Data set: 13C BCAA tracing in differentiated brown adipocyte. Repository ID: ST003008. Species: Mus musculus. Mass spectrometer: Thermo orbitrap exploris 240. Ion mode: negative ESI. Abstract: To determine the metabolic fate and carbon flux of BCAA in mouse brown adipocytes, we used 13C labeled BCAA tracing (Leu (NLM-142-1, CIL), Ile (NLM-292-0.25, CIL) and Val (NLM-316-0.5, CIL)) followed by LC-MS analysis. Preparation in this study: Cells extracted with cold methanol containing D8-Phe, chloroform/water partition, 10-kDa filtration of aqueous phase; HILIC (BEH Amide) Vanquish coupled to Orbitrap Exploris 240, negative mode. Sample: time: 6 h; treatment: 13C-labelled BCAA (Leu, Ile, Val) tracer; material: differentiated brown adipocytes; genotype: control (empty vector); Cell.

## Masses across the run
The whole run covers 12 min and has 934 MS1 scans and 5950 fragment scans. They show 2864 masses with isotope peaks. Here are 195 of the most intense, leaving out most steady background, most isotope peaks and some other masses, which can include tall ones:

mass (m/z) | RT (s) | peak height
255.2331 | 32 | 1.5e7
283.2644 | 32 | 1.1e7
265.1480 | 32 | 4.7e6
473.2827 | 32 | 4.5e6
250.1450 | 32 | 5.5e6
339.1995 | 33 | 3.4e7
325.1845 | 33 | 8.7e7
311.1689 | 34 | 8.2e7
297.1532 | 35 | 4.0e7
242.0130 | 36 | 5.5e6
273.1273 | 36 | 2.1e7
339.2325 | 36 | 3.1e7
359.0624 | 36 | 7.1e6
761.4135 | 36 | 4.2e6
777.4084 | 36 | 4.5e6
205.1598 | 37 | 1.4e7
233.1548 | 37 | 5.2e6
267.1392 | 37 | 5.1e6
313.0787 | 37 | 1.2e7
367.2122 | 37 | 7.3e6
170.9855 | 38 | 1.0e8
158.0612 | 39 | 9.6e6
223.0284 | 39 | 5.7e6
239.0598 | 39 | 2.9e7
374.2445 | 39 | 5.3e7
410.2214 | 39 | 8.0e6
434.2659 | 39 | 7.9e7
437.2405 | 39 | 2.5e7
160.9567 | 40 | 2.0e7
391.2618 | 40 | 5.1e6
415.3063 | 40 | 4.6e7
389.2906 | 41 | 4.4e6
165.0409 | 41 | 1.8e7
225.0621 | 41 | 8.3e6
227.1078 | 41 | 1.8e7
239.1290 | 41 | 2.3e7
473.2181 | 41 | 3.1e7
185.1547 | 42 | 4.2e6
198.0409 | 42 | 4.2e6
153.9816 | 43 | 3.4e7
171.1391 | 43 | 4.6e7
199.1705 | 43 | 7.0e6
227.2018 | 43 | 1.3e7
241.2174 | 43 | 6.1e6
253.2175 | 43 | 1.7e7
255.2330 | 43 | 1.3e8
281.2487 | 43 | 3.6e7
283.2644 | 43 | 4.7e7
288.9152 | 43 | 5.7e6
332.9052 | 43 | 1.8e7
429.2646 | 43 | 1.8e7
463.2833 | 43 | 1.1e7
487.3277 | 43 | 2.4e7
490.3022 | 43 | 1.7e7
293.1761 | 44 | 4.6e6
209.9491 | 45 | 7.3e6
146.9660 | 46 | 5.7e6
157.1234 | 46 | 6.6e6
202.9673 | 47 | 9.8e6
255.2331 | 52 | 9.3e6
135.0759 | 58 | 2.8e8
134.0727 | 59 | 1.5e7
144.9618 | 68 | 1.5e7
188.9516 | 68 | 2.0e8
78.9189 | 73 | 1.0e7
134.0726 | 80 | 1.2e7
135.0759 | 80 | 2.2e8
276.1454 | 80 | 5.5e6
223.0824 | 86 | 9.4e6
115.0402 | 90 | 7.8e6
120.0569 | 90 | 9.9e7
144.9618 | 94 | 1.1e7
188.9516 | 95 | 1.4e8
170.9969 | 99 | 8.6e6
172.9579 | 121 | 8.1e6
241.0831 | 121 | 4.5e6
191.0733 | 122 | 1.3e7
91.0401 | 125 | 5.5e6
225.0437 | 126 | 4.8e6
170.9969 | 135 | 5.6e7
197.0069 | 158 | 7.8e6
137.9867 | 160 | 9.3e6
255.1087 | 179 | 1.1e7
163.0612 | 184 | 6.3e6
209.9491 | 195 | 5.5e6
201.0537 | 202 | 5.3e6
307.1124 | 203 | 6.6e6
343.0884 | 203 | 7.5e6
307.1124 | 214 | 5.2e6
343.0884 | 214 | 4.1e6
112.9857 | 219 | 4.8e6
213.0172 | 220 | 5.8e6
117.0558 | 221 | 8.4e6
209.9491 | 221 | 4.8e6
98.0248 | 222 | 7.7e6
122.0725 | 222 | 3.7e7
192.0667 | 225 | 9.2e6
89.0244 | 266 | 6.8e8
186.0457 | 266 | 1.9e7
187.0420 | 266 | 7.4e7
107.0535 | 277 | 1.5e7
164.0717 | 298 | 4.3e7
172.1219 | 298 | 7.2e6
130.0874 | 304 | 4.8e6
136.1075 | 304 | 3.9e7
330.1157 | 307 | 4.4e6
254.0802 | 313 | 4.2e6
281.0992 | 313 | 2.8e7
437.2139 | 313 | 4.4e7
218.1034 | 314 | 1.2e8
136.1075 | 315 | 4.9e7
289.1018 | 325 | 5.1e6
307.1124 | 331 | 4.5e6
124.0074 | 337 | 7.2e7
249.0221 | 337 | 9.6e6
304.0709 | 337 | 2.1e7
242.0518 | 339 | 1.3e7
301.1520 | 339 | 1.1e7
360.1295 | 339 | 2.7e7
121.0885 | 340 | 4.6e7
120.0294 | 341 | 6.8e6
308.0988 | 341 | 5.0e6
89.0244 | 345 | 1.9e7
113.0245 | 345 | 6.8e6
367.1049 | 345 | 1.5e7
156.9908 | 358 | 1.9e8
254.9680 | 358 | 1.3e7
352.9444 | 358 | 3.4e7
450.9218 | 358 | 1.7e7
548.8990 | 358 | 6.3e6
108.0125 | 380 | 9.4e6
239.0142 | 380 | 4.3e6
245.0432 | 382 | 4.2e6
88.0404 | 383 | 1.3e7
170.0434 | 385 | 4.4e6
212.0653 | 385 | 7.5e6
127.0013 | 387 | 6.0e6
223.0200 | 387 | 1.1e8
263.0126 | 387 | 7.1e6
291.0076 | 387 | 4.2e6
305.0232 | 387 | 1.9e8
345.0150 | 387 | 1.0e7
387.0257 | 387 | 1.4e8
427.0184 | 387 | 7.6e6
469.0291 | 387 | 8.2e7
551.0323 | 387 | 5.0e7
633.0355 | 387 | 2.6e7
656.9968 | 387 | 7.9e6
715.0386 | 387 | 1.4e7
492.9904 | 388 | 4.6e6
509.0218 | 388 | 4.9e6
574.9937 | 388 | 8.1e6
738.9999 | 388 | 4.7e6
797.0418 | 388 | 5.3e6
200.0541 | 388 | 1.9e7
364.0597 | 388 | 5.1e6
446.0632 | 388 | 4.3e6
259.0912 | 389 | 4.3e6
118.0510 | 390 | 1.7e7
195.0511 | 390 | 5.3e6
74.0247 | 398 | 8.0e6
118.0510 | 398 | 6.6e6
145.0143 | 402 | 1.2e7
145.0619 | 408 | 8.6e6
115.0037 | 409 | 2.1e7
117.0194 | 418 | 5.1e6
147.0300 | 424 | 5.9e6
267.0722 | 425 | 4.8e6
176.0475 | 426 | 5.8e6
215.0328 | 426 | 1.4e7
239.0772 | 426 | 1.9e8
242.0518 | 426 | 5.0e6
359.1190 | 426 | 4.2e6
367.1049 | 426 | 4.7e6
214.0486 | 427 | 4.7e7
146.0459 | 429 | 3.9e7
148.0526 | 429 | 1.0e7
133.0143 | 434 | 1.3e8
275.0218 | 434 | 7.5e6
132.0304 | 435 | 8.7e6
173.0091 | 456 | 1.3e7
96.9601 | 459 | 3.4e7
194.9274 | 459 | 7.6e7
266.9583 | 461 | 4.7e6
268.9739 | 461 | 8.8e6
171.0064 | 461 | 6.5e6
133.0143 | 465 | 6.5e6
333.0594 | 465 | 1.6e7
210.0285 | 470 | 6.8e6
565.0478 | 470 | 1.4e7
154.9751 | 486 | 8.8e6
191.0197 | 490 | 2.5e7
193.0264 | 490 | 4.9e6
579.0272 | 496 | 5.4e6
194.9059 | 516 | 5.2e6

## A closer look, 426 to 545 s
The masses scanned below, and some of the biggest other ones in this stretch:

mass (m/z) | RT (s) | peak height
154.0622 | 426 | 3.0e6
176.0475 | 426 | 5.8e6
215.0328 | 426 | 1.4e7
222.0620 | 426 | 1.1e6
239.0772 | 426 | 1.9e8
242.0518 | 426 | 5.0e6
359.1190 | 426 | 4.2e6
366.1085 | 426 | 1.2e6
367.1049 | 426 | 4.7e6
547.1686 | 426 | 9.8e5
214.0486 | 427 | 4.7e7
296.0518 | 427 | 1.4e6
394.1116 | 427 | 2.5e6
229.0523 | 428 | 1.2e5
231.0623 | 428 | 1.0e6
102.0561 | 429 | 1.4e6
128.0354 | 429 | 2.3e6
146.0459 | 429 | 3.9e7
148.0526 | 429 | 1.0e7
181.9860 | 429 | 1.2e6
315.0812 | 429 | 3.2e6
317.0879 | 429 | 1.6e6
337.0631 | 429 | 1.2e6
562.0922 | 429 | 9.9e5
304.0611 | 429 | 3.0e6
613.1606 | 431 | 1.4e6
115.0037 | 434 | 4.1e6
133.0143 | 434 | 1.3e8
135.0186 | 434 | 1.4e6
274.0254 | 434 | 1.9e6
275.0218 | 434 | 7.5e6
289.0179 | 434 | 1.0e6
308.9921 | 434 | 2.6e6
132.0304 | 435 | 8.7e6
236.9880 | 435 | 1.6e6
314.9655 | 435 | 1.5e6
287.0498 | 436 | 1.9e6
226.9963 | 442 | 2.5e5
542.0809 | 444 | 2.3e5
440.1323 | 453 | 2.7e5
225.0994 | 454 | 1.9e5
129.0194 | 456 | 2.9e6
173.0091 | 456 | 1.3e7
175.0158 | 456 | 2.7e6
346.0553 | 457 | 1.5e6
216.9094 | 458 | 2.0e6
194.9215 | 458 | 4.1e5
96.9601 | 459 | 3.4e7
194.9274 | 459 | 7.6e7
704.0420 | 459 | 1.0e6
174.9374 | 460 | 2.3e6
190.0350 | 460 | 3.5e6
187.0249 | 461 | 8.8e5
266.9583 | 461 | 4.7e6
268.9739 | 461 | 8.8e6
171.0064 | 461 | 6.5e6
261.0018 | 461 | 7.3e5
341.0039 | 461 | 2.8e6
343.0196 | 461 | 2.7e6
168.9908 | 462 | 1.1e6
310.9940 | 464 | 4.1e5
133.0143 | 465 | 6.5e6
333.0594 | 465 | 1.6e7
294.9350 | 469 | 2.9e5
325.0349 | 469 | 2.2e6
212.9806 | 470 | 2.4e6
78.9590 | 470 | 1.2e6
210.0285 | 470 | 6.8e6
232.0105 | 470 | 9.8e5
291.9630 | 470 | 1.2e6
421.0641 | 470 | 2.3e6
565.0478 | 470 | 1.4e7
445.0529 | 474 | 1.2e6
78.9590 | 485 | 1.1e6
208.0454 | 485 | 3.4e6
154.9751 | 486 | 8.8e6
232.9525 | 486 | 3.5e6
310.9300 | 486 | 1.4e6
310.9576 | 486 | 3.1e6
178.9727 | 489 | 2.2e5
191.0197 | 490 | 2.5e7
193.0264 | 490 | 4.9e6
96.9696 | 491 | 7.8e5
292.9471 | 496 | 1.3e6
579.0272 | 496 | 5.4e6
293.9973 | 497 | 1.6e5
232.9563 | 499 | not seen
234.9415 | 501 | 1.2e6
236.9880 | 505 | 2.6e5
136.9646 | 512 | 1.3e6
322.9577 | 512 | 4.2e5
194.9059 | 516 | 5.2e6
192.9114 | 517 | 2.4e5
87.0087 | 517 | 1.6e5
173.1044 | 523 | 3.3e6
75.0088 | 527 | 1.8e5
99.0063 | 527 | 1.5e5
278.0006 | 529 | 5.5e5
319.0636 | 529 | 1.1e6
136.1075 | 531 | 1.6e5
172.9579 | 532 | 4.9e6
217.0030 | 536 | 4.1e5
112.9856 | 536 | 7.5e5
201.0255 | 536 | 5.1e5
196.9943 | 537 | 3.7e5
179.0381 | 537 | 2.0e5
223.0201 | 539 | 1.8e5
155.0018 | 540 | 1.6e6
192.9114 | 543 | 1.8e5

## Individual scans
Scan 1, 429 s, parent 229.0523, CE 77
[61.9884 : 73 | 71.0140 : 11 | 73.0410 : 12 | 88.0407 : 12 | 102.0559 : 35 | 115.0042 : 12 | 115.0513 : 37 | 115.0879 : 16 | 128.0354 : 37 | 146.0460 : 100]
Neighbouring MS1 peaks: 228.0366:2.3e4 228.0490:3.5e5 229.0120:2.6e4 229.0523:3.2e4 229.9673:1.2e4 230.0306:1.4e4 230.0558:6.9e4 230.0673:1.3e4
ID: By mass alone: 71.0140 C3H3O2-.

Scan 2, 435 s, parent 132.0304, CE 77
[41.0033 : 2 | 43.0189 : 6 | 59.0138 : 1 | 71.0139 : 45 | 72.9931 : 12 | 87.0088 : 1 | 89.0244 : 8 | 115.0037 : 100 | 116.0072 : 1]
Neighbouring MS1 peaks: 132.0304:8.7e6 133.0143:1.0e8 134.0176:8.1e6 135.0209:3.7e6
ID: Composition C4H6NO4-; not identified further. A better scan would help confirm this. Confidence 0.98.
Annotated peaks:
115.0037 C4H3O4- (loss of NH3)
89.0244 C3H5O3- (loss of HNCO)
72.9931 C2HO3- (loss of C2H5NO)
71.0139 C3H3O2- (loss of CH3NO2)
43.0189 C2H3O- (loss of C2H3NO3)

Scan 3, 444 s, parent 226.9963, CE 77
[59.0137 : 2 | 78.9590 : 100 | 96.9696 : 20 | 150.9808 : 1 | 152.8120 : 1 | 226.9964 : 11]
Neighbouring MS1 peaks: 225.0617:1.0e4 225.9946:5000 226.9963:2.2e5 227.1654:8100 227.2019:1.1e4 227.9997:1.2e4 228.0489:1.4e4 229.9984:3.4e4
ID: Ion C5H8O8P-, likely [M-H]- of C5H9O8P; structure open. Confidence 0.99.
Annotated peaks:
226.9964 precursor
96.9696 H2O4P-
78.9590 O3P-

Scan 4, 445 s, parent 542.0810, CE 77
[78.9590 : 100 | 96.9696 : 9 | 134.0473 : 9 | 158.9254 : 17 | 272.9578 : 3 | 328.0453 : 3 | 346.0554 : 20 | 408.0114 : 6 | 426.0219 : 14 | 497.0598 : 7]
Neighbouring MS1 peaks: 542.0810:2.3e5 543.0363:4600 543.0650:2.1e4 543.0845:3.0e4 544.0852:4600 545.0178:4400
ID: Ion C14H22N7O12P2-, likely [M-H]- of C14H23N7O12P2; structure open. Confidence 0.91. Likely class: Purine nucleotides.
Annotated peaks:
497.0598 C13H19N6O11P2- (loss of CH3NO)
408.0114 C10H12N5O9P2-
134.0473 C5H4N5-
96.9696 H2O4P-
78.9590 O3P-

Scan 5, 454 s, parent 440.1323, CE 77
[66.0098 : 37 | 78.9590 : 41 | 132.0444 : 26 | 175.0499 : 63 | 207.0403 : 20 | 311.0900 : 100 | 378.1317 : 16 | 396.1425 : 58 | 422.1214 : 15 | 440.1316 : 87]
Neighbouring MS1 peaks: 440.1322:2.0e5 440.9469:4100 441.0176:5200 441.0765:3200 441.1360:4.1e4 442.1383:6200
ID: Level 3: C19H19N7O6 | [M-H]- | folic acid or isomer | Nc1nc(=O)c2nc(CNc3ccc(C(=O)NC(CCC(=O)O)C(=O)O)cc3)cnc2[nH]1. Belongs to Organic acids and derivatives > Carboxylic acids and derivatives.
Annotated peaks:
440.1316 precursor
422.1214 C19H16N7O5- (loss of H2O)
396.1425 C18H18N7O4- (loss of CO2)
378.1317 C18H16N7O3- (loss of CH2O3)
311.0900 C14H11N6O3-
207.0403 C9H7N2O4-
175.0499 C7H5N5O-•
132.0444 C6H4N4-•

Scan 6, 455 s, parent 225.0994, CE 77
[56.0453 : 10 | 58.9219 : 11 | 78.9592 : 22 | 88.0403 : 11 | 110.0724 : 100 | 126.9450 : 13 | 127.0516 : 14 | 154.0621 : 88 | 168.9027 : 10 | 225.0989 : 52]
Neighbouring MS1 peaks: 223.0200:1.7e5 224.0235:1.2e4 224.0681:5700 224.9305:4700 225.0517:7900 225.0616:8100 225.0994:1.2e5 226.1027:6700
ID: [M-H]- of C9H14N4O3; a weak lead is Carnosine, NCCC(=O)NC(Cc1cnc[nH]1)C(=O)O or something close to it. Confidence 0.65.
Ranked candidates for C9H14N4O3 [M-H]-:
49% Carnosine, NCCC(=O)NC(Cc1cnc[nH]1)C(=O)O
5% Alanylhistidine, CC(N)C(=O)NC(Cc1cnc[nH]1)C(=O)O
46% not listed
Annotated peaks:
225.0989 precursor
154.0621 C6H8N3O2- (loss of C3H5NO)
127.0516 C5H7N2O2- (loss of C4H6N2O)
110.0724 C5H8N3-
88.0403 C3H6NO2-

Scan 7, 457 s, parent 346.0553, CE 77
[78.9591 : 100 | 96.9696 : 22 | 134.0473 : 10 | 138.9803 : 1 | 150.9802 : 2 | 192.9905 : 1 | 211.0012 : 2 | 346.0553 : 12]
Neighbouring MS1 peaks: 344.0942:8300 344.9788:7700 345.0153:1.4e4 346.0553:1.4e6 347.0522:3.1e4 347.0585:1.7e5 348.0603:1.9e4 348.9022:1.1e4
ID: [M-H]- of adenosine 5'-monophosphate (C10H14N5O7P); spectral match. Nc1ncnc2c1ncn2C1OC(COP(=O)(O)O)C(O)C1O Ambiguous: 3'-AMP (Nc1ncnc2c1ncn2C1OC(CO)C(OP(=O)(O)O)C1O) fits too. Compound class: Purine nucleotides.
Annotated peaks:
346.0553 precursor
211.0012 C5H8O7P-
192.9905 C5H6O6P-
150.9802 C3H4O5P-
138.9803 C2H4O5P-
134.0473 C5H4N5-
96.9696 H2O4P-
78.9591 O3P-

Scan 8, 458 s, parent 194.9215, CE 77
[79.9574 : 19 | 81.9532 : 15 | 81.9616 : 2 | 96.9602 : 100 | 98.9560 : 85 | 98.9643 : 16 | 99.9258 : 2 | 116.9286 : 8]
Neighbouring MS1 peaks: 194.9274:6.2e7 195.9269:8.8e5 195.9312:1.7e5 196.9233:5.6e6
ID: Reads as inorganic or metal-containing ion. Confidence 0.80. The spectrum may be mixed.

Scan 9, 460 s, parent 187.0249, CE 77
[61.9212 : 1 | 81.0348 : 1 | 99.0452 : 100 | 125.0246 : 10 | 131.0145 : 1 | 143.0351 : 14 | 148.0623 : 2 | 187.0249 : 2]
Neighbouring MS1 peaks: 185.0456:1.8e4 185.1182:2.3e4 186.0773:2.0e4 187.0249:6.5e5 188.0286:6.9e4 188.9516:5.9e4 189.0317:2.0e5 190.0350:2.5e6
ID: Composition C7H7O6-; not identified further. Confidence 1.00.
Annotated peaks:
187.0249 precursor
143.0351 C6H7O4- (loss of CO2)
125.0246 C6H5O3- (loss of CH2O3)
99.0452 C5H7O2- (loss of C2O4)

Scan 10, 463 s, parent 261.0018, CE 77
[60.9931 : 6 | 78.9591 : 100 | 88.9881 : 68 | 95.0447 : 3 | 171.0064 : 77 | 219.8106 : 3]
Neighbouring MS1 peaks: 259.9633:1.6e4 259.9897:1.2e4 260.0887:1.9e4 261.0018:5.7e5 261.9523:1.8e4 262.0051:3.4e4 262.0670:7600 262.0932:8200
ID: Best ion formula, uncertain: C5H10O10P-. Confidence 0.53.
Annotated peaks:
171.0064 C3H8O6P- (loss of C2H2O4)
88.9881 C2HO4-
78.9591 O3P-
60.9931 CHO3-

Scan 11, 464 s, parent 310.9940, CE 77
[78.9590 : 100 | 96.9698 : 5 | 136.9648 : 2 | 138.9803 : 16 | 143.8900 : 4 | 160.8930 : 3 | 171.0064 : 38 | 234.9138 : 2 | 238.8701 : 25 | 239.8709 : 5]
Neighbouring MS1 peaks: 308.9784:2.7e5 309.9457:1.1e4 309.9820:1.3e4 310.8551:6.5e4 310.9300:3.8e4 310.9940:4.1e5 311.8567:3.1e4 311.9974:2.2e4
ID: Ranked ion formulas (unconfirmed): C5H13O11P2- 0.89. The first would be C5H14O11P2 as [M-H]-. Under C5H13O11P2-: assigned ions: 171.0064 C3H8O6P-, 138.9803 C2H4O5P-, 96.9698 H2O4P-, 78.9590 O3P-.

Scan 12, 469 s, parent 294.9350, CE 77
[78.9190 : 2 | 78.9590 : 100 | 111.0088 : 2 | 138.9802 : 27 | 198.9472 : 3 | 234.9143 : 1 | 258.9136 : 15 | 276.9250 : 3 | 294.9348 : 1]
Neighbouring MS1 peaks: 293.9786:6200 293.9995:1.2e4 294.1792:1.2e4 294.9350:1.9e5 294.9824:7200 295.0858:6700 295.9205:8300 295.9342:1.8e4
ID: Reads as inorganic or metal-containing ion. Confidence 0.80.

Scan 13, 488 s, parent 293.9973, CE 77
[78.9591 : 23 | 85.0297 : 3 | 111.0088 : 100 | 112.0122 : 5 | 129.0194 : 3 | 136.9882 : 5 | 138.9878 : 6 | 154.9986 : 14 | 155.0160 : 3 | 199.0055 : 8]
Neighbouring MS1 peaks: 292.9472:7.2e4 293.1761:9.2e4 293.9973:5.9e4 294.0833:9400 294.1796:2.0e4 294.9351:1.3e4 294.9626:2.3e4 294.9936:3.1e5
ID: Ranked ion formulas (unconfirmed): C7H14Cl2NO5S- 0.12.

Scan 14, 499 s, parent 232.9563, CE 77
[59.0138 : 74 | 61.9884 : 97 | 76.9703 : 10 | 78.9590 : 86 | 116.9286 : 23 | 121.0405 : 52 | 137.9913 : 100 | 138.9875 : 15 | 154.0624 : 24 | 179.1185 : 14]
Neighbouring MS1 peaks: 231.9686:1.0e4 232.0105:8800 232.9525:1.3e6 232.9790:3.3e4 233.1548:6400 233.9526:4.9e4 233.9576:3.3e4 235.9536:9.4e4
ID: Unknown.

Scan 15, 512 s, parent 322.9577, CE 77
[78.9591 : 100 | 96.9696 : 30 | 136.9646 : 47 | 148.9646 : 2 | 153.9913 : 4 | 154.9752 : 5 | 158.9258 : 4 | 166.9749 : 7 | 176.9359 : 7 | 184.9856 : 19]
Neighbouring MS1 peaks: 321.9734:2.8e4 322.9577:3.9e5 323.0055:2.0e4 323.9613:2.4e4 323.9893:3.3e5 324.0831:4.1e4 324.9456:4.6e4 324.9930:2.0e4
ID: Reads as inorganic or metal-containing ion. Confidence 0.80.

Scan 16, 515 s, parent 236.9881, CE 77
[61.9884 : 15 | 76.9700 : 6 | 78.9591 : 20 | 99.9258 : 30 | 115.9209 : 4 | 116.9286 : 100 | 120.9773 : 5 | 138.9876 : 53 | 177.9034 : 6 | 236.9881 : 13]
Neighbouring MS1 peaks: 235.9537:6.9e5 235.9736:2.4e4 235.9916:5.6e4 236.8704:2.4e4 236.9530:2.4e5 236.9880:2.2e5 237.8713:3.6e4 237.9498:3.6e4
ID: Reads as inorganic or metal-containing ion. Confidence 0.80. The spectrum may be mixed.

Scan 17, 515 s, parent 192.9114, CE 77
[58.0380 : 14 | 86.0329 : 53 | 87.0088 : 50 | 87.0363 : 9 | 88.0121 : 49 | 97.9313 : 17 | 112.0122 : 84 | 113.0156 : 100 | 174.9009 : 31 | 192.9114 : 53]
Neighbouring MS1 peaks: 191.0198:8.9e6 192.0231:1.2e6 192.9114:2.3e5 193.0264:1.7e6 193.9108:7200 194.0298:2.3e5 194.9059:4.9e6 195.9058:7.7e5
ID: Reads as inorganic or metal-containing ion. A better scan would help confirm this. Confidence 0.78. The spectrum may be mixed.

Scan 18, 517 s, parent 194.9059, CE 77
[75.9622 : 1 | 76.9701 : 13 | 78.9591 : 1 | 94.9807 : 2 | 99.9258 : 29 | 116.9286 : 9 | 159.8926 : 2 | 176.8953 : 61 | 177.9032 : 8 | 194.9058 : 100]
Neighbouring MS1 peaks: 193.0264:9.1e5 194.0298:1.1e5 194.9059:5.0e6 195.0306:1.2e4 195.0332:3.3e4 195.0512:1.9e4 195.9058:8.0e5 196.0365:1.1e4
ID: Reads as inorganic or metal-containing ion. Confidence 0.80.

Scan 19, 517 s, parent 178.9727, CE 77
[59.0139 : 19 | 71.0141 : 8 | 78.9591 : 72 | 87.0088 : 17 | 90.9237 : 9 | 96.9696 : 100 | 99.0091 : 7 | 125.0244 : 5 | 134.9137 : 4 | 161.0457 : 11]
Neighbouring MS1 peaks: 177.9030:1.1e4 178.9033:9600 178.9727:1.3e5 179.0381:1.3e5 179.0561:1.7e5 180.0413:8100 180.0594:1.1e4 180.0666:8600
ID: Probably not a sample metabolite as such: salt cluster ion, C2H5O6PNa-. Confidence 0.95. The spectrum may be mixed.

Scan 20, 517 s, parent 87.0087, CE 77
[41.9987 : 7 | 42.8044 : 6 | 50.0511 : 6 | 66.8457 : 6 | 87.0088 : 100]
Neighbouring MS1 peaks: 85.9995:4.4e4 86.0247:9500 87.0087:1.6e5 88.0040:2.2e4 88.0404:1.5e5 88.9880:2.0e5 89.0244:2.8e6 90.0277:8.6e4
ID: Composition C3H3O3-; not identified further. A better scan would help confirm this.

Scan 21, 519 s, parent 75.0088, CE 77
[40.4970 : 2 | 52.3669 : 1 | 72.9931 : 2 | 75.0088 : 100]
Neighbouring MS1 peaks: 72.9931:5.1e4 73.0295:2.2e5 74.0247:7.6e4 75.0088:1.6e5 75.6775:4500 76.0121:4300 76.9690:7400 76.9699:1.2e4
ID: Composition C2H3O3-; not identified further. A better scan would help confirm this.

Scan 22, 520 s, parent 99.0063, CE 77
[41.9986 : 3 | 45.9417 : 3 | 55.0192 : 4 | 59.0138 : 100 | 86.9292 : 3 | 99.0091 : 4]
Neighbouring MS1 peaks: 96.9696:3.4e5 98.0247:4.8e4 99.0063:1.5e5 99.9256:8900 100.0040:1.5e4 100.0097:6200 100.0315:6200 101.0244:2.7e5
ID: Ion C4H3O3-, likely [M-H]- of C4H4O3; structure open. Confidence 0.84.
Annotated peaks:
99.0091 precursor
55.0192 C3H3O- (loss of CO2)

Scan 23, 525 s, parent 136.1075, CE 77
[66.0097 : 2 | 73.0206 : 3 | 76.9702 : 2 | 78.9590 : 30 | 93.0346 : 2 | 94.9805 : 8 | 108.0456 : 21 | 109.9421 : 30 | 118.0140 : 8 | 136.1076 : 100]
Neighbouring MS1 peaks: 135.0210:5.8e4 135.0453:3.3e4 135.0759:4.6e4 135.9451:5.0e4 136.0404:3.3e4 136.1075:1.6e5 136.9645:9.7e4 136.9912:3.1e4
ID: No confident match or formula.

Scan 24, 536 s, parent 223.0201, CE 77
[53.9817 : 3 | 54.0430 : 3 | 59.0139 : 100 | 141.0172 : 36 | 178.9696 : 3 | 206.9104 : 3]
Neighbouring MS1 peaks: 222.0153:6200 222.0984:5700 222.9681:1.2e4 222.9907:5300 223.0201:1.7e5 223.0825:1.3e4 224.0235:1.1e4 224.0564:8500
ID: Probably not a sample metabolite as such: salt cluster ion, C6H9O6Na2-. Confidence 0.97.

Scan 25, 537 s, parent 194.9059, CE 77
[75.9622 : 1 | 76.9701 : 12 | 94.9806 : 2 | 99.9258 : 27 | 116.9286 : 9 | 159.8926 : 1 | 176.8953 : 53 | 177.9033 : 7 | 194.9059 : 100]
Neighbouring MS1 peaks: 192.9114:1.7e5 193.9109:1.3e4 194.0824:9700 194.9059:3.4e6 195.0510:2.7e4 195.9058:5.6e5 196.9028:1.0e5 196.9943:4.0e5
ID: Reads as inorganic or metal-containing ion. Confidence 0.80.

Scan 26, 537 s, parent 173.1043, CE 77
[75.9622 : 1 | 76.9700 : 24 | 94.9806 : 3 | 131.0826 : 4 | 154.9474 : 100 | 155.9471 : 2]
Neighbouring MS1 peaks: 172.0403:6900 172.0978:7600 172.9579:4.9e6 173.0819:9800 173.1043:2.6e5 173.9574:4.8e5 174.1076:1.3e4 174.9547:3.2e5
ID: Best ion formula, uncertain: C6H13N4O2-. A better scan would help confirm this. Some main peaks are unassigned, so the spectrum may be mixed. The spectrum may be mixed.

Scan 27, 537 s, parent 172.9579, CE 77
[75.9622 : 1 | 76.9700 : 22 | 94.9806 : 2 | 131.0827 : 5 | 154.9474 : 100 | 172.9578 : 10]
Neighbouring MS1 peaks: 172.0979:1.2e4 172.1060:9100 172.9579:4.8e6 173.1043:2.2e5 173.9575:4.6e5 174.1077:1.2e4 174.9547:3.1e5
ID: Reads as inorganic or metal-containing ion. Confidence 0.80.

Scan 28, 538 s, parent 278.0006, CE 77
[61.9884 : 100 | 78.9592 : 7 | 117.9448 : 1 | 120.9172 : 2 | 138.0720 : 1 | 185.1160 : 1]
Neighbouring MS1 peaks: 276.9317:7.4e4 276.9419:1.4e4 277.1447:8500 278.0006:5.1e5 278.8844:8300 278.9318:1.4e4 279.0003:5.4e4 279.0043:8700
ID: Ranked ion formulas (unconfirmed): C7H9N3O5PS- 0.58.

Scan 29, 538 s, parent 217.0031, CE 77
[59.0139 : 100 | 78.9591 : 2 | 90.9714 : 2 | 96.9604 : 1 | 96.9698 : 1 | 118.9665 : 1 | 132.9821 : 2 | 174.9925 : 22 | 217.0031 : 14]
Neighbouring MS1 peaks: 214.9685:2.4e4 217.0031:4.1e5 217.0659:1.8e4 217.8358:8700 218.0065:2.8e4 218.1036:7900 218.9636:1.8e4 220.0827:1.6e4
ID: Ranked ion formulas (unconfirmed): C4H11O6P2- 0.25. Mass differences fit C2H2O to 174.9925. By mass alone: 59.0139 C2H3O2-.

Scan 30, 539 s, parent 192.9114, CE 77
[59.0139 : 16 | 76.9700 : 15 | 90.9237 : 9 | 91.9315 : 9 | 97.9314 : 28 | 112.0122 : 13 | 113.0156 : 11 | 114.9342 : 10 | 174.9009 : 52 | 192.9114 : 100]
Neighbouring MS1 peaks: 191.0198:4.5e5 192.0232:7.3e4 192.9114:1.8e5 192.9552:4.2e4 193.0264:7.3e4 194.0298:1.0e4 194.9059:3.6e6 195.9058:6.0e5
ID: Reads as inorganic or metal-containing ion. Confidence 0.80.

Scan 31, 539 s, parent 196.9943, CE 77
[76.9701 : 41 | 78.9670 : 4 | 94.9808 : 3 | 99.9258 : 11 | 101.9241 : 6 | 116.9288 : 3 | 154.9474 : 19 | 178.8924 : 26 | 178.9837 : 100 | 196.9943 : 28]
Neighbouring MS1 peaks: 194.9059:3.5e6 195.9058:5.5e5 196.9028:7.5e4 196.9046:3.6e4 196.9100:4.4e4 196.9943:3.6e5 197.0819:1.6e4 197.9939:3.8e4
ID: Reads as inorganic or metal-containing ion. Confidence 0.80.

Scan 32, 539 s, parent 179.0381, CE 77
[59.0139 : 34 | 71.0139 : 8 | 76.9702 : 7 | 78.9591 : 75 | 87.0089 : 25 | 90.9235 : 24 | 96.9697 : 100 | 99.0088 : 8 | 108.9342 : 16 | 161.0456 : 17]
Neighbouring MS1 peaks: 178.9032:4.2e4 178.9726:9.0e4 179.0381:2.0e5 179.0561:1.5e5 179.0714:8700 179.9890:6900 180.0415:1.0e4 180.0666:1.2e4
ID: By mass alone: 87.0089 C3H3O3-, 71.0139 C3H3O2-, 59.0139 C2H3O2-. The spectrum may be mixed.

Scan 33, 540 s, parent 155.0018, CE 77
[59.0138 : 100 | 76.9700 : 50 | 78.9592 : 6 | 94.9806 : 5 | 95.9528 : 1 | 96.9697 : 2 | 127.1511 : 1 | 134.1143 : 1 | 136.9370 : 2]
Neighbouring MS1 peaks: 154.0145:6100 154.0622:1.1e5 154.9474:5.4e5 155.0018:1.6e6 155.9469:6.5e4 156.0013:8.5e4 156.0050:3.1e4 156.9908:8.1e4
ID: Reads as inorganic or metal-containing ion. A better scan would help confirm this. Confidence 0.78.

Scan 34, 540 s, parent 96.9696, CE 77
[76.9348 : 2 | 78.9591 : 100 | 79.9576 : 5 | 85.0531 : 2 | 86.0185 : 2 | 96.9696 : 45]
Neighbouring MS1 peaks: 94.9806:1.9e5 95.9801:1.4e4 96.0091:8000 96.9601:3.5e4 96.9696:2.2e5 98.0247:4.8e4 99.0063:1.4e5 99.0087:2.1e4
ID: Reads as inorganic or metal-containing ion. Confidence 0.65.

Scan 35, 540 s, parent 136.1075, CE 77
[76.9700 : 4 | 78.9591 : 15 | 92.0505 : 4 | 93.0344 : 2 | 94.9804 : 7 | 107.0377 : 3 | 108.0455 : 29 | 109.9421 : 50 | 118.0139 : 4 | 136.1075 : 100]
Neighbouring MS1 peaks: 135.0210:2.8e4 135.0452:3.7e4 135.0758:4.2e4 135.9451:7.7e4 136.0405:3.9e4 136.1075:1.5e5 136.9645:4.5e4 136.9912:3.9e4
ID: Not annotated.

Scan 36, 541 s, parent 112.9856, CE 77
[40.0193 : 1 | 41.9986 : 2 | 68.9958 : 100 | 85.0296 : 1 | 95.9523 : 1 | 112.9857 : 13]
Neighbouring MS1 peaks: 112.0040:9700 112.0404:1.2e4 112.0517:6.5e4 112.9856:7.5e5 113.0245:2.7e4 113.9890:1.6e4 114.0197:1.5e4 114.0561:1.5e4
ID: [M-H]- of C2HF3O2, probably Trifluoroacetic acid, O=C(O)C(F)(F)F. Confidence 0.82. Likely class: Carboxylic acids and derivatives.
Ranked candidates for C2HF3O2 [M-H]-:
82% Trifluoroacetic acid, O=C(O)C(F)(F)F
18% not listed
Annotated peaks:
112.9857 precursor
68.9958 CF3- (loss of CO2)

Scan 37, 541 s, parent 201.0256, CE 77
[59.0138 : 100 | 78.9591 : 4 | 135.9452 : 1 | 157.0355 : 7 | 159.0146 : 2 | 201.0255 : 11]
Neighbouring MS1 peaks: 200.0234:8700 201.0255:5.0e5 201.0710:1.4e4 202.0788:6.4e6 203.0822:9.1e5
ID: Ranked ion formulas (unconfirmed): C5H13O4S2- 0.08.

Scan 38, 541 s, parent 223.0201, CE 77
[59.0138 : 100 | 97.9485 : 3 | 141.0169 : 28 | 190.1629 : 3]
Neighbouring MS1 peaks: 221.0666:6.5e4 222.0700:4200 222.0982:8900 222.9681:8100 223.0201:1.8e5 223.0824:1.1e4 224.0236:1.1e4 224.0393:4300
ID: Probably not a sample metabolite as such: salt cluster ion, C6H9O6Na2-. A better scan would help confirm this. Confidence 0.95.

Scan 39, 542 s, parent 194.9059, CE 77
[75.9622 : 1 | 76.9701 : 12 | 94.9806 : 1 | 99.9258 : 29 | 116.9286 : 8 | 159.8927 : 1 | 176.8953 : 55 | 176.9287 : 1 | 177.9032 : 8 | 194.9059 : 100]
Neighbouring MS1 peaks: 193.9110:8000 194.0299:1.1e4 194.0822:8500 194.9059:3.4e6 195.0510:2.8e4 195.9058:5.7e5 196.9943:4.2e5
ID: Reads as inorganic or metal-containing ion. Confidence 0.80.

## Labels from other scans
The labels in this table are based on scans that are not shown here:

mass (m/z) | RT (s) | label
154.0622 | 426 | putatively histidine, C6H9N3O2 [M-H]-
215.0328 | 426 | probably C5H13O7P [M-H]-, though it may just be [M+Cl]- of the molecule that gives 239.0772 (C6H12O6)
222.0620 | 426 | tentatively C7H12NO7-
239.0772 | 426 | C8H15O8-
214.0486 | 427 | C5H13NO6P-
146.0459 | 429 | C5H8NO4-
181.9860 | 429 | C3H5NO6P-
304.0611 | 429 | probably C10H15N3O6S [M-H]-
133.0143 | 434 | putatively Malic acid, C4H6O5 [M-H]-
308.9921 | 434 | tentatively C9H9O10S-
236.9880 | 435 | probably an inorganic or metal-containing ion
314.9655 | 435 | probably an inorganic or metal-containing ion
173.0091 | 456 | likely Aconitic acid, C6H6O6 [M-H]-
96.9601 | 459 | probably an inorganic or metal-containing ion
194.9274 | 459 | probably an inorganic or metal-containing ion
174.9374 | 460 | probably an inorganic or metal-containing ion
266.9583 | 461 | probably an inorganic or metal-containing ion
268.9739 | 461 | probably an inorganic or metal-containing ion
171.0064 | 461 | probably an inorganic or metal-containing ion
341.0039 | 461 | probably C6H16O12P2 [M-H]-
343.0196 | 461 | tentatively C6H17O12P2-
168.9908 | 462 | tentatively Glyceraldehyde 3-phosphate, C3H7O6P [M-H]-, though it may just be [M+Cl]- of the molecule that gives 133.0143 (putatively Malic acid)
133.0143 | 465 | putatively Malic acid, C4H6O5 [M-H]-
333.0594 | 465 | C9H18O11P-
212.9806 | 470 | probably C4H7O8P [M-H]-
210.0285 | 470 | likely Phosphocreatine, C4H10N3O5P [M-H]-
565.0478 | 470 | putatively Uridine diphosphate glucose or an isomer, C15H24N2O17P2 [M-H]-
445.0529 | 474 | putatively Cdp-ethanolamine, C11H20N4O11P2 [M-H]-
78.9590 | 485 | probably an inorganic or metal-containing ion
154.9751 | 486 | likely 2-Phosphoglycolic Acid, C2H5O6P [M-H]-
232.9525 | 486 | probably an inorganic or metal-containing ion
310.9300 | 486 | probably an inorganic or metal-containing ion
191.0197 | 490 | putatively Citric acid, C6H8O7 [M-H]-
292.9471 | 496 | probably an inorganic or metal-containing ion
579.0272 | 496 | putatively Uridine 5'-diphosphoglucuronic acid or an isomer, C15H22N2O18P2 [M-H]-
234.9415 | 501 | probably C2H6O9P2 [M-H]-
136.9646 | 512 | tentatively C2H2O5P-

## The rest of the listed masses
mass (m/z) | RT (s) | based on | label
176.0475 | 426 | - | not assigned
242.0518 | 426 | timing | probably [M+NO3]- of the molecule that gives 239.0772 (C6H12O6)
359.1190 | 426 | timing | probably [2M-H]- of the molecule that gives 239.0772 (C6H12O6)
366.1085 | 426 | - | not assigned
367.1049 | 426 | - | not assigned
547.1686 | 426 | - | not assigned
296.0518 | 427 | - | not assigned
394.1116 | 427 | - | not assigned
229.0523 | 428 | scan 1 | not assigned
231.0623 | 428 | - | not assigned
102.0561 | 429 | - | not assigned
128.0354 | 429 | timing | probably [M-H-H2O]- of the molecule that gives 146.0459 (C5H9NO4)
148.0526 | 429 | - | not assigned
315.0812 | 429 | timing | probably [2M+Na-2H]- of the molecule that gives 146.0459 (C5H9NO4)
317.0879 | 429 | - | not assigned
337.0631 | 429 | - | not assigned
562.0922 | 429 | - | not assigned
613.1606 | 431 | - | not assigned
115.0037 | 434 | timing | probably [M-H-H2O]- of the molecule that gives 133.0143 (putatively Malic acid)
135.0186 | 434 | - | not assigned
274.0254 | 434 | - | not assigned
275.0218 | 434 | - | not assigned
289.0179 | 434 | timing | probably [2M+Na-2H]- of the molecule that gives 133.0143 (putatively Malic acid)
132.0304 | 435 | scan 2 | probably C4H6NO4-
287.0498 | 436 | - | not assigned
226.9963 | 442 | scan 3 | probably C5H9O8P [M-H]-
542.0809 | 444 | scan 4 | probably C14H23N7O12P2 [M-H]-
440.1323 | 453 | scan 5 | tentatively folic acid or an isomer, C19H19N7O6 [M-H]-
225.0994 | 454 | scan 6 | tentatively Carnosine or an isomer, C9H14N4O3 [M-H]-
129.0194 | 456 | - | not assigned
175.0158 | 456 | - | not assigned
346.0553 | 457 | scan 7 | putatively adenosine 5'-monophosphate or an isomer, C10H14N5O7P [M-H]-
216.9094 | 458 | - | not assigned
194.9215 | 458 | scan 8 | probably an inorganic or metal-containing ion
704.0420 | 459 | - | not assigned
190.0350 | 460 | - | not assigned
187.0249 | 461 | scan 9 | C7H7O6-
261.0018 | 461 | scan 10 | tentatively C5H10O10P-
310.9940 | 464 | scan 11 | not assigned
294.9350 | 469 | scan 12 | probably an inorganic or metal-containing ion
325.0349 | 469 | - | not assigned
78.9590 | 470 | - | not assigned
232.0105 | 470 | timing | probably [M+Na-2H]- of the molecule that gives 210.0285 (likely Phosphocreatine)
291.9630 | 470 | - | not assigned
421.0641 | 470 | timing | probably [2M-H]- of the molecule that gives 210.0285 (likely Phosphocreatine)
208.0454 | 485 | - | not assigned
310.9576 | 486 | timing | probably [2M-H]- of the molecule that gives 154.9751 (likely 2-Phosphoglycolic Acid)
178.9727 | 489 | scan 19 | probably a salt cluster ion
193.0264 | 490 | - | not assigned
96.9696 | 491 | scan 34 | probably an inorganic or metal-containing ion
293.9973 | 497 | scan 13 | not assigned
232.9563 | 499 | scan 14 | not assigned
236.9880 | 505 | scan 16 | probably an inorganic or metal-containing ion
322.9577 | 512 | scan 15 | probably an inorganic or metal-containing ion
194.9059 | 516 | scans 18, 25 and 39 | probably an inorganic or metal-containing ion
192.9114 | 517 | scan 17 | probably an inorganic or metal-containing ion
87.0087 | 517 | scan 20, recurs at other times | probably C3H3O3- (perhaps background, or a peak's tail)
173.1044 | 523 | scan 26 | tentatively C6H13N4O2- (the spectrum may be mixed)
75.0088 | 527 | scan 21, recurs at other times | probably C2H3O3- (perhaps background, or a peak's tail)
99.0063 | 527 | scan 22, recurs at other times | probably C4H4O3 [M-H]- (perhaps background, or a peak's tail)
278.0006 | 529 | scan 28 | not assigned
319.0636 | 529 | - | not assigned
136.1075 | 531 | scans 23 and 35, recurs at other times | not assigned (perhaps background, or a peak's tail)
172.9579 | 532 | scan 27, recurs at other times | probably an inorganic or metal-containing ion (perhaps background, or a peak's tail)
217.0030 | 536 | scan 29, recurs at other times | not assigned (perhaps background, or a peak's tail)
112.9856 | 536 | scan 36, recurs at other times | likely Trifluoroacetic acid, C2HF3O2 [M-H]-, usually a lab contaminant (perhaps background, or a peak's tail)
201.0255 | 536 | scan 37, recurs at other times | not assigned (perhaps background, or a peak's tail)
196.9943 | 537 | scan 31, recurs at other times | probably an inorganic or metal-containing ion (perhaps background, or a peak's tail)
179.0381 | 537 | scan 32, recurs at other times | not assigned (perhaps background, or a peak's tail)
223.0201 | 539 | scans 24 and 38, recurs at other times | probably a salt cluster ion (perhaps background, or a peak's tail)
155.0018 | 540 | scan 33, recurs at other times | probably an inorganic or metal-containing ion (perhaps background, or a peak's tail)
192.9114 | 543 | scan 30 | probably an inorganic or metal-containing ion

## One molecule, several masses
- At 426 s, 3 masses probably come from one molecule, C6H12O6: 239.0772 [M+CH3COO]-, 242.0518 [M+NO3]- and 359.1190 [2M-H]-.
- At 429 s, 3 masses probably come from one molecule, C5H9NO4: 146.0459 [M-H]-, 128.0354 [M-H-H2O]- and 315.0812 [2M+Na-2H]-.
- At 434 s, 3 masses probably come from one molecule, putatively Malic acid (C4H6O5): 133.0143 [M-H]-, 115.0037 [M-H-H2O]- and 289.0179 [2M+Na-2H]-.
- At 470 s, 3 masses probably come from one molecule, likely Phosphocreatine (C4H10N3O5P): 210.0285 [M-H]-, 232.0105 [M+Na-2H]- and 421.0641 [2M-H]-.
- At 486 s, 2 masses probably come from one molecule, likely 2-Phosphoglycolic Acid (C2H5O6P): 154.9751 [M-H]- and 310.9576 [2M-H]-.